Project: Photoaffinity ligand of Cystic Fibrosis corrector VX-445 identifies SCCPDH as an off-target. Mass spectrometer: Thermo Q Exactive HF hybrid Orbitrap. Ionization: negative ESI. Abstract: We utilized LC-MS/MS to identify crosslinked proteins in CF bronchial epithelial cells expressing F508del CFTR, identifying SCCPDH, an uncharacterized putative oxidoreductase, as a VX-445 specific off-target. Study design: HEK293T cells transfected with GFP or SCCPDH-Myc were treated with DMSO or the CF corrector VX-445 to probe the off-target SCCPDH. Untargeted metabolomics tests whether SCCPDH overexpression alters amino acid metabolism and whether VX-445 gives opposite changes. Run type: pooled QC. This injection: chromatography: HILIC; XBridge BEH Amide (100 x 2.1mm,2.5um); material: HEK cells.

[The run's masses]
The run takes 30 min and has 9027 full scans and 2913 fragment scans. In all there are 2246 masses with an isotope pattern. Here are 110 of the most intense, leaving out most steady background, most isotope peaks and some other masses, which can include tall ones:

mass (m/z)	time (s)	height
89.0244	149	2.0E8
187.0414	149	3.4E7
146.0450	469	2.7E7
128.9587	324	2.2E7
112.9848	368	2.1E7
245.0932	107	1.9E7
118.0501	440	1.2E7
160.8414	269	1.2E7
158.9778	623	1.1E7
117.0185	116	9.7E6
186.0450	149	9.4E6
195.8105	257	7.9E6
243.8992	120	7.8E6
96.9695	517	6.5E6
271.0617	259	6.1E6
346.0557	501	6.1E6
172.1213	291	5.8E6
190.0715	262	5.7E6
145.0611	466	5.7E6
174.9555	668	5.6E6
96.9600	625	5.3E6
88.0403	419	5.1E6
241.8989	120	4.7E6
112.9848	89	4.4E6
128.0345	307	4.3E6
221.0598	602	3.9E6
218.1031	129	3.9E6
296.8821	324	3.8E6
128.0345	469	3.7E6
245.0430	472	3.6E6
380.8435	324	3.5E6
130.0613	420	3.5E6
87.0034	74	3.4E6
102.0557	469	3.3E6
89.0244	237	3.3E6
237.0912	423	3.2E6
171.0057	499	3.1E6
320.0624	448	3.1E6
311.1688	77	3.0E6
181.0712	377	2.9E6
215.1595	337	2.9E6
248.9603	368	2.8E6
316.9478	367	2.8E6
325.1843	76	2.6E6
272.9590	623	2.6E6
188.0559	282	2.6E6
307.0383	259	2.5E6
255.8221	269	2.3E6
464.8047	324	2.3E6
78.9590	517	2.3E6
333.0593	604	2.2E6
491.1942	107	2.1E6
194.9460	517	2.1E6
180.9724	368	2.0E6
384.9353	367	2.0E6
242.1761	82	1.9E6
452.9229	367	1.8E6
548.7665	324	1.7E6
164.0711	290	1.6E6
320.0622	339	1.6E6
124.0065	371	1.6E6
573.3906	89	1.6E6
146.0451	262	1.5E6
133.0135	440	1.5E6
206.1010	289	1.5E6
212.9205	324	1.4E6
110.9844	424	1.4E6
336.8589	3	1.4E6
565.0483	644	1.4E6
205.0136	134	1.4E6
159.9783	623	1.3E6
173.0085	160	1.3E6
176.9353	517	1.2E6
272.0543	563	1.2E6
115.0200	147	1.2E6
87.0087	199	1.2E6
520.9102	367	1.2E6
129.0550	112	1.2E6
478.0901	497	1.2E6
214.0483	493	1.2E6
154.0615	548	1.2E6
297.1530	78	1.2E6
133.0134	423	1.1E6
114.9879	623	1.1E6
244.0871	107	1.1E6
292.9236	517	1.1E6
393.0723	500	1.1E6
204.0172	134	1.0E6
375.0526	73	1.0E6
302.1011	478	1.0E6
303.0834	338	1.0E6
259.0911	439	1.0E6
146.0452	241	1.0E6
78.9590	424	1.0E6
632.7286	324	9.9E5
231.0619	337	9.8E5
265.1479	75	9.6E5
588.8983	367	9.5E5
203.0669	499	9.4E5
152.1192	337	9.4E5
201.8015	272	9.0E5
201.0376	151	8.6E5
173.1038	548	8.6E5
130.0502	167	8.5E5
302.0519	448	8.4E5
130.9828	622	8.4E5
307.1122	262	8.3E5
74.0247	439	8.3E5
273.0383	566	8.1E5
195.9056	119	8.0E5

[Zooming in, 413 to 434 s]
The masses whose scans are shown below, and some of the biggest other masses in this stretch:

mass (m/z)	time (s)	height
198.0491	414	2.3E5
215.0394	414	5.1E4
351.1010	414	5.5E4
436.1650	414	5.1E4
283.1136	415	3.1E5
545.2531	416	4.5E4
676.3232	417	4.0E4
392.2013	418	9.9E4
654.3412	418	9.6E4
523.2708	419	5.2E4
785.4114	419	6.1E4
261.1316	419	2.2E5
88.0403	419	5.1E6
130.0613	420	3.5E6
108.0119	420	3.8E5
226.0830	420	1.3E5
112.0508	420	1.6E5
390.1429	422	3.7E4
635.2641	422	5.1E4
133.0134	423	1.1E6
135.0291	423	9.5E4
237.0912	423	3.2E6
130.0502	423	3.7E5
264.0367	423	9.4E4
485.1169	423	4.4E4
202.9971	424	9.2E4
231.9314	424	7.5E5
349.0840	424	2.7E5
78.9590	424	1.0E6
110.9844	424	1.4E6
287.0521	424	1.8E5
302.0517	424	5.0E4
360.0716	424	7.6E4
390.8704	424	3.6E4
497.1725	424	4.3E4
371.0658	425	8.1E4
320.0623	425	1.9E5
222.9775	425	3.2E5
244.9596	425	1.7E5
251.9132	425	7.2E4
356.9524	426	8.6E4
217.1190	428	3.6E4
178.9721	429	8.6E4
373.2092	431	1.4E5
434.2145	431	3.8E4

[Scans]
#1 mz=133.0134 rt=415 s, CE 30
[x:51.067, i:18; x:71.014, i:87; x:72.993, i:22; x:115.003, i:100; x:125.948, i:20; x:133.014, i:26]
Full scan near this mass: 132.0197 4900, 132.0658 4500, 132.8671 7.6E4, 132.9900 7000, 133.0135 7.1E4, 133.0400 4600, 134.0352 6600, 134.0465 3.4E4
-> Composition C4H5O5-; not identified further.
Assigned peaks:
m/z 133.014 precursor
m/z 115.003 C4H3O4- (loss of H2O)
m/z 72.993 C2HO3- (loss of C2H4O2)
m/z 71.014 C3H3O2- (loss of CH2O3)

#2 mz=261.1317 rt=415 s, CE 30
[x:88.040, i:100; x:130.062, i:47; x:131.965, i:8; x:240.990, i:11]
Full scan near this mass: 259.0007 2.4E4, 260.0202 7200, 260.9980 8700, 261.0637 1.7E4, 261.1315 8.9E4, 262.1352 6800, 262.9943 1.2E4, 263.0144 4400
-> Composition C8H17N6O4-; not identified further.
Assigned peaks:
m/z 130.062 C4H8N3O2-
m/z 88.040 C3H6NO2-

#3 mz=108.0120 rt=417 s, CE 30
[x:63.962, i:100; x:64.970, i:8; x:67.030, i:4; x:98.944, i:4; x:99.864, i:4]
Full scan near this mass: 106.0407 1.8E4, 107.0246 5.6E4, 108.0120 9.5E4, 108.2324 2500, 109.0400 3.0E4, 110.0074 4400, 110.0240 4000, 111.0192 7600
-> C2H6NO2S-; most likely C2H7NO2S as [M-H]-. No structure assigned.
Chance of each structure for C2H7NO2S [M-H]-:
Hypotaurine, NCCS(=O)O (0.44)
N-methylmethanesulfonamide, CNS(C)(=O)=O (0.06)
something else (0.50)
Assigned peaks:
m/z 64.970 HO2S- (loss of C2H5N)

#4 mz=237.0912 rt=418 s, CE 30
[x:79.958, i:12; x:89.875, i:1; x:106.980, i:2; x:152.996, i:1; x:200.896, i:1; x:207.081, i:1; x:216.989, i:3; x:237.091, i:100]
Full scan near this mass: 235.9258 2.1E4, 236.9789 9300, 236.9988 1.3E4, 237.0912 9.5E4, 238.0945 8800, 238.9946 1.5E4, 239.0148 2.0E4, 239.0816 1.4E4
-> [M-H]- of C8H18N2O4S, probably 4-(2-Hydroxyethyl)-1-piperazineethanesulfonic acid, O=S(=O)(O)CCN1CCN(CCO)CC1. This scan alone may not settle the call.
Chance of each structure for C8H18N2O4S [M-H]-:
4-(2-Hydroxyethyl)-1-piperazineethanesulfonic acid, O=S(=O)(O)CCN1CCN(CCO)CC1 (0.90)
something else (0.10)
Assigned peaks:
m/z 237.091 precursor
m/z 207.081 C7H15N2O3S- (loss of CH2O)
m/z 152.996 C2H5N2O4S- (loss of C6H12)
m/z 106.980 C2H3O3S-

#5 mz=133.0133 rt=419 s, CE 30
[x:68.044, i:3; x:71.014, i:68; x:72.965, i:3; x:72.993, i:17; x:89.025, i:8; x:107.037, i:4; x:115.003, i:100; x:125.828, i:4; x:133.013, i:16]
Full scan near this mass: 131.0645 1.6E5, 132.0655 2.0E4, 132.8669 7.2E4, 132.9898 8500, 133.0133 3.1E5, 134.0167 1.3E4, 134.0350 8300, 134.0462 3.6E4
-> Composition C4H5O5-; not identified further. Likely class: Hydroxy acids and derivatives.
Assigned peaks:
m/z 133.013 precursor
m/z 115.003 C4H3O4- (loss of H2O)
m/z 89.025 C3H5O3- (loss of CO2)
m/z 72.993 C2HO3- (loss of C2H4O2)
m/z 71.014 C3H3O2- (loss of CH2O3)

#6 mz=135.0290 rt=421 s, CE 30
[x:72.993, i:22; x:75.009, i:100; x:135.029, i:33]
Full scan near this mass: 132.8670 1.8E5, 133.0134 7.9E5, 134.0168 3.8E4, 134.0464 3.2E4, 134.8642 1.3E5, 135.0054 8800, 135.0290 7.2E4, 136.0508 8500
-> Composition C4H7O5-; not identified further.
Assigned peaks:
m/z 135.029 precursor
m/z 75.009 C2H3O3- (loss of C2H4O2)
m/z 72.993 C2HO3- (loss of C2H6O2)

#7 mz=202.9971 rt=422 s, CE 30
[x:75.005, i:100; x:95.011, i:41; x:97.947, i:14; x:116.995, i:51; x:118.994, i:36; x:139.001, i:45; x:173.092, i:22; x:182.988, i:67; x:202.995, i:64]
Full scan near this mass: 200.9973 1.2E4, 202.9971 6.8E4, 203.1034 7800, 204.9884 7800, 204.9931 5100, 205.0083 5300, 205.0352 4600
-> C5H3F4O4-; most likely C5H4F4O4 as [M-H]-. No structure assigned.
Chance of each structure for C5H4F4O4 [M-H]-:
2,2,4,4-tetrafluoropentanedioic acid, O=C(O)C(F)(F)CC(F)(F)C(=O)O (0.38)
2,2,3,3-tetrafluoropentanedioic acid, O=C(O)CC(F)(F)C(F)(F)C(=O)O (0.29)
2,2,3,4-tetrafluoropentanedioic acid, O=C(O)C(F)C(F)C(F)(F)C(=O)O (0.07)
something else (0.26)
Assigned peaks:
m/z 202.995 precursor
m/z 139.001 C4H2F3O2- (loss of CHFO2)
m/z 118.994 C4HF2O2- (loss of CH2F2O2)
m/z 95.011 C3H2F3-
m/z 75.005 C3HF2-

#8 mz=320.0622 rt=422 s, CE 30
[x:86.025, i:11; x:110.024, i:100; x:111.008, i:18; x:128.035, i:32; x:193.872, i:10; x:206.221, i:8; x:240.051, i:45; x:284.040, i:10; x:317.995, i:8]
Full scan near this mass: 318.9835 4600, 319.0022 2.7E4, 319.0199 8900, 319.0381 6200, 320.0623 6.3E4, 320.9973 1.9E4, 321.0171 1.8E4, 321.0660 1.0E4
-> C11H14NO10-; most likely C11H15NO10 as [M-H]-. No structure assigned. Likely class: Carboxylic acids and derivatives.
Chance of each structure for C11H15NO10 [M-H]-:
O=C(O)CCC(NC(=O)CC(O)(CC(=O)O)C(=O)O)C(=O)O (0.47)
O=C(O)CCC(NC(=O)C(O)(CC(=O)O)CC(=O)O)C(=O)O (0.30)
something else (0.23)
Assigned peaks:
m/z 284.040 C11H10NO8- (loss of 2 H2O)
m/z 240.051 C10H10NO6- (loss of CH4O4)
m/z 128.035 C5H6NO3-
m/z 111.008 C5H3O3-
m/z 110.024 C5H4NO2-
m/z 86.025 C3H4NO2-

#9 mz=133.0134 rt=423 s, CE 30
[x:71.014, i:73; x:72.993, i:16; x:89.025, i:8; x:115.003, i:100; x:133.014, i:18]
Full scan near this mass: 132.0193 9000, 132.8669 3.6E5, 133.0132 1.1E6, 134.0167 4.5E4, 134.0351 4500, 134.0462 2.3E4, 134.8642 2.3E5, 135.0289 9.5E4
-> Composition C4H5O5-; not identified further.
Assigned peaks:
m/z 133.014 precursor
m/z 115.003 C4H3O4- (loss of H2O)
m/z 89.025 C3H5O3- (loss of CO2)
m/z 72.993 C2HO3- (loss of C2H4O2)
m/z 71.014 C3H3O2- (loss of CH2O3)

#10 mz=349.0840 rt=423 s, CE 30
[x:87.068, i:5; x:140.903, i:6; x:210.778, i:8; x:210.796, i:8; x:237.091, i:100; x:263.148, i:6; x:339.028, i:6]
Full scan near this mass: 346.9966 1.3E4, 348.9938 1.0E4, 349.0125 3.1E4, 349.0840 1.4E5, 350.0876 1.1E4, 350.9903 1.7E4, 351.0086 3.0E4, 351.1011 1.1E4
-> Ranked ion formulas (unconfirmed): C19H13N2O5-, score 0.10. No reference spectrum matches.

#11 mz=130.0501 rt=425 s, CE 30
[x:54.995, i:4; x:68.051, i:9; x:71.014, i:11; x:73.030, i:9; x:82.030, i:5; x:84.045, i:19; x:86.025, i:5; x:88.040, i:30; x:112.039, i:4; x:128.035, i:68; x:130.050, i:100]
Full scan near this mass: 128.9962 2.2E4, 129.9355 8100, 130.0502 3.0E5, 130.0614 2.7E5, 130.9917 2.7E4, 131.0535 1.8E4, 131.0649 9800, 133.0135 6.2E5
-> Neutral formula C5H9NO3 ([M-H]-); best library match 4-hydroxyproline, SMILES O=C(O)C1CC(O)CN1.
Assigned peaks:
m/z 130.050 precursor
m/z 112.039 C5H6NO2- (loss of H2O)
m/z 86.025 C3H4NO2- (loss of C2H4O)
m/z 84.045 C4H6NO- (loss of CH2O2)
m/z 82.030 C4H4NO- (loss of CH4O2)
m/z 73.030 C3H5O2- (loss of C2H3NO)
m/z 71.014 C3H3O2- (loss of C2H5NO)
m/z 68.051 C4H6N- (loss of CH2O3)

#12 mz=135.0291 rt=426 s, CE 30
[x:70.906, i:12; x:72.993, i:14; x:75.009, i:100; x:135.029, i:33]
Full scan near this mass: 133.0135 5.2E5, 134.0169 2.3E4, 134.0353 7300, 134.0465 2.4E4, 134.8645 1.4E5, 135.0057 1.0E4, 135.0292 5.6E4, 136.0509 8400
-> Composition C4H7O5-; not identified further.
Assigned peaks:
m/z 135.029 precursor
m/z 75.009 C2H3O3- (loss of C2H4O2)
m/z 72.993 C2HO3- (loss of C2H6O2)

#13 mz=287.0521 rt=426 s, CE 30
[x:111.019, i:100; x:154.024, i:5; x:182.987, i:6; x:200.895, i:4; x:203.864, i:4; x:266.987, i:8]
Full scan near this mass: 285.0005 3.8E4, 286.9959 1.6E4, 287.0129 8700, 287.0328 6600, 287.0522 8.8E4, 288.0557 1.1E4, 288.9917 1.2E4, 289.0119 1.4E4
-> C10H11N2O8-; most likely C10H12N2O8 as [M-H]-. No structure assigned.
Chance of each structure for C10H12N2O8 [M-H]-:
Orotidine, O=C(O)c1cc(=O)[nH]c(=O)n1C1OC(CO)C(O)C1O (0.19)
something else (0.81)
Assigned peaks:
m/z 111.019 C4H3N2O2-

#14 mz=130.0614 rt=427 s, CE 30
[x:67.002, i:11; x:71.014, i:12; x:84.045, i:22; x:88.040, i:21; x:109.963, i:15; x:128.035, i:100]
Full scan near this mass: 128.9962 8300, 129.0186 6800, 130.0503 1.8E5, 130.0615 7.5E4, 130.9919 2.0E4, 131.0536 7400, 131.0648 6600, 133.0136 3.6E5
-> Composition C4H8N3O2-; not identified further. This scan alone may not settle the call. The spectrum may be mixed.

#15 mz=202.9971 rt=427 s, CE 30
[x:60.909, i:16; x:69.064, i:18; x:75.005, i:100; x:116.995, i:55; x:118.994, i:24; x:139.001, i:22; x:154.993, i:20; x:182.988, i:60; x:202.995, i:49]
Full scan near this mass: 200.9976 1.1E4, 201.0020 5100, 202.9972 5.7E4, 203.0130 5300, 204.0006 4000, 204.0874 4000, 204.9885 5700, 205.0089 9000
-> C5H3F4O4-; most likely C5H4F4O4 as [M-H]-. No structure assigned.
Chance of each structure for C5H4F4O4 [M-H]-:
2,2,4,4-tetrafluoropentanedioic acid, O=C(O)C(F)(F)CC(F)(F)C(=O)O (0.38)
2,2,3,3-tetrafluoropentanedioic acid, O=C(O)CC(F)(F)C(F)(F)C(=O)O (0.29)
2,2,3,4-tetrafluoropentanedioic acid, O=C(O)C(F)C(F)C(F)(F)C(=O)O (0.07)
something else (0.26)
Assigned peaks:
m/z 202.995 precursor
m/z 139.001 C4H2F3O2- (loss of CHFO2)
m/z 75.005 C3HF2-

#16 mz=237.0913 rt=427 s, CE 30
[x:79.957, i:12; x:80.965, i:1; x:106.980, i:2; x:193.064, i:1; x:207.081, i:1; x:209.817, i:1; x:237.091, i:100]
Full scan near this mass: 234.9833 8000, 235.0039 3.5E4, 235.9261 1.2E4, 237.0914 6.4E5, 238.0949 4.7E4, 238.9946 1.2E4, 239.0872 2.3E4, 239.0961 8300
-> C8H18N2O4S, seen as [M-H]-. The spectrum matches 4-(2-Hydroxyethyl)-1-piperazineethanesulfonic acid, O=S(=O)([O-])CCN1CC[NH+](CCO)CC1 (MSI level 2).
Assigned peaks:
m/z 237.091 precursor
m/z 207.081 C7H15N2O3S- (loss of CH2O)
m/z 193.064 C6H13N2O3S- (loss of C2H4O)
m/z 106.980 C2H3O3S-
m/z 80.965 HO3S-

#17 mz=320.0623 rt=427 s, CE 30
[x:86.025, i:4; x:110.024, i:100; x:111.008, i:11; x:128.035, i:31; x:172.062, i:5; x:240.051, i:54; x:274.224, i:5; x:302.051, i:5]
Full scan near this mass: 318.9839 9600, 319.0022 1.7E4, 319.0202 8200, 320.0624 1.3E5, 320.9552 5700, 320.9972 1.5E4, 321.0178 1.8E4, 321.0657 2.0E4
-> C11H14NO10-; most likely C11H15NO10 as [M-H]-. No structure assigned. Likely class: Carboxylic acids and derivatives.
Chance of each structure for C11H15NO10 [M-H]-:
O=C(O)CCC(NC(=O)CC(O)(CC(=O)O)C(=O)O)C(=O)O (0.47)
O=C(O)CCC(NC(=O)C(O)(CC(=O)O)CC(=O)O)C(=O)O (0.30)
something else (0.23)
Assigned peaks:
m/z 302.051 C11H12NO9- (loss of H2O)
m/z 240.051 C10H10NO6- (loss of CH4O4)
m/z 172.062 C7H10NO4-
m/z 128.035 C5H6NO3-
m/z 111.008 C5H3O3-
m/z 110.024 C5H4NO2-
m/z 86.025 C3H4NO2-

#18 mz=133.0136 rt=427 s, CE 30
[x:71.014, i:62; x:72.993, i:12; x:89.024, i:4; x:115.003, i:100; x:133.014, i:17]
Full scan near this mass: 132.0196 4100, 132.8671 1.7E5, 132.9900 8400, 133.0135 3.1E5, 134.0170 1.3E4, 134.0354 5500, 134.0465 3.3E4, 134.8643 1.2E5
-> Composition C4H5O5-; not identified further.
Assigned peaks:
m/z 133.014 precursor
m/z 115.003 C4H3O4- (loss of H2O)
m/z 89.024 C3H5O3- (loss of CO2)
m/z 72.993 C2HO3- (loss of C2H4O2)
m/z 71.014 C3H3O2- (loss of CH2O3)

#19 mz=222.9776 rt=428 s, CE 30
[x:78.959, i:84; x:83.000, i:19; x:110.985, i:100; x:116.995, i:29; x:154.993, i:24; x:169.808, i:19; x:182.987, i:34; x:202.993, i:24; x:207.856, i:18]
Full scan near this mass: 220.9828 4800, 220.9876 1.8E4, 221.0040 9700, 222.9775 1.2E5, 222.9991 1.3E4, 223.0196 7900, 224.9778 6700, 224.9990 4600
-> Likely inorganic or metal-containing ion.

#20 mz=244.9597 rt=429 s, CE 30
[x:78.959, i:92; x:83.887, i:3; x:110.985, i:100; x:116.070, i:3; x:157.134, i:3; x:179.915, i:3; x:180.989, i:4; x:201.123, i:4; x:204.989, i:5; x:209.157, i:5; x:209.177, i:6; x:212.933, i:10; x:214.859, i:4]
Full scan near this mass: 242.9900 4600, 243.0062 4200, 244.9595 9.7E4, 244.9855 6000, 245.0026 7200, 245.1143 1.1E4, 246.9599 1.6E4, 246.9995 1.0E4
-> Likely inorganic or metal-containing ion.

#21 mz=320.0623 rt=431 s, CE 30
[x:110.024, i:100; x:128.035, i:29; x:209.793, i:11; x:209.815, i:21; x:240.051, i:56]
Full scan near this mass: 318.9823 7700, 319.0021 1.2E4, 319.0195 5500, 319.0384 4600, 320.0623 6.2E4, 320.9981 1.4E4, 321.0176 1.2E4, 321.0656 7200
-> C11H14NO10-; most likely C11H15NO10 as [M-H]-. No structure assigned.
Chance of each structure for C11H15NO10 [M-H]-:
O=C(O)CCC(NC(=O)CC(O)(CC(=O)O)C(=O)O)C(=O)O (0.47)
O=C(O)CCC(NC(=O)C(O)(CC(=O)O)CC(=O)O)C(=O)O (0.30)
something else (0.23)
Assigned peaks:
m/z 240.051 C10H10NO6- (loss of CH4O4)
m/z 128.035 C5H6NO3-
m/z 110.024 C5H4NO2-

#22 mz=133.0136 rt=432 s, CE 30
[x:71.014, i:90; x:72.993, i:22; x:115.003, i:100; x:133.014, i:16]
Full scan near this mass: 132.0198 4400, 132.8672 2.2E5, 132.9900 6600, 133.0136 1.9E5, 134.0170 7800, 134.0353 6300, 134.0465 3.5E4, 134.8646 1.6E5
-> Composition C4H5O5-; not identified further.
Assigned peaks:
m/z 133.014 precursor
m/z 115.003 C4H3O4- (loss of H2O)
m/z 72.993 C2HO3- (loss of C2H4O2)
m/z 71.014 C3H3O2- (loss of CH2O3)

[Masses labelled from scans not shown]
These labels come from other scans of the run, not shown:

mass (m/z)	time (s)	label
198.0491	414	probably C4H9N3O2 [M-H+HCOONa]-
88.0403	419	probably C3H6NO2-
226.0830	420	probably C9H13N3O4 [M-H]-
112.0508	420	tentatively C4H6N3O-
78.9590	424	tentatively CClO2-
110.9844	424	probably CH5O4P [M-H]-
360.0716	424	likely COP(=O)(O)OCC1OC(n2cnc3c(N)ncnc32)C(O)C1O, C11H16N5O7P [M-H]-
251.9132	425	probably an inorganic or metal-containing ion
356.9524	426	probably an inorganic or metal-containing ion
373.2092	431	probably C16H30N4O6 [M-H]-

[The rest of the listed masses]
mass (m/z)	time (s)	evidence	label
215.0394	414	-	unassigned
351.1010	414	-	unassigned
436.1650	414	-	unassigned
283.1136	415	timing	probably [2M+Na-2H]- of the molecule that gives 198.0491 (C4H9N3O2)
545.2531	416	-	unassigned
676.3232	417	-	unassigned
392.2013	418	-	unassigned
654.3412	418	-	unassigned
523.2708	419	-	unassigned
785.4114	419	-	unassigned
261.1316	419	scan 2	C8H17N6O4-
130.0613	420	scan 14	probably C4H8N3O2- (the spectrum may be mixed)
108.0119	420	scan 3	probably C2H7NO2S [M-H]-
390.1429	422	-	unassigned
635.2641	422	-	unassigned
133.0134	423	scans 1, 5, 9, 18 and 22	C4H5O5-
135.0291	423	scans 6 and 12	C4H7O5-
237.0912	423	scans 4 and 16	likely 4-(2-Hydroxyethyl)-1-piperazineethanesulfonic acid, C8H18N2O4S [M-H]-, usually a lab contaminant
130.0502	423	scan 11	putatively 4-hydroxyproline, C5H9NO3 [M-H]-
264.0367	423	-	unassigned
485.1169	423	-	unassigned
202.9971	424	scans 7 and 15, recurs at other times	probably C5H4F4O4 [M-H]- (perhaps background, or a peak's tail)
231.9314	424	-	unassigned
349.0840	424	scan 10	unassigned
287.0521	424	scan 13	probably C10H12N2O8 [M-H]-
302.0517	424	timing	probably [M-H-H2O]- of the molecule that gives 320.0623 (C11H15NO10)
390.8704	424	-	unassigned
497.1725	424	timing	probably [2M+Na-2H]- of the molecule that gives 237.0912 (C8H18N2O4S), usually a lab contaminant
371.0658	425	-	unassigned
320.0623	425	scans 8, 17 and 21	probably C11H15NO10 [M-H]-
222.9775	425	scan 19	probably an inorganic or metal-containing ion
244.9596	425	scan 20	probably an inorganic or metal-containing ion
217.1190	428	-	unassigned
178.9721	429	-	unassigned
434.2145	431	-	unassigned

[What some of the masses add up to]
- At 414 s, 2 masses probably come from one molecule, C4H9N3O2: 198.0491 [M-H+HCOONa]- and 283.1136 [2M+Na-2H]-.
- At 423 s, 2 masses probably come from one molecule, likely 4-(2-Hydroxyethyl)-1-piperazineethanesulfonic acid (C8H18N2O4S), usually a lab contaminant: 237.0912 [M-H]- and 497.1725 [2M+Na-2H]-.
- At 425 s, 2 masses probably come from one molecule, C11H15NO10: 320.0623 [M-H]- and 302.0517 [M-H-H2O]-.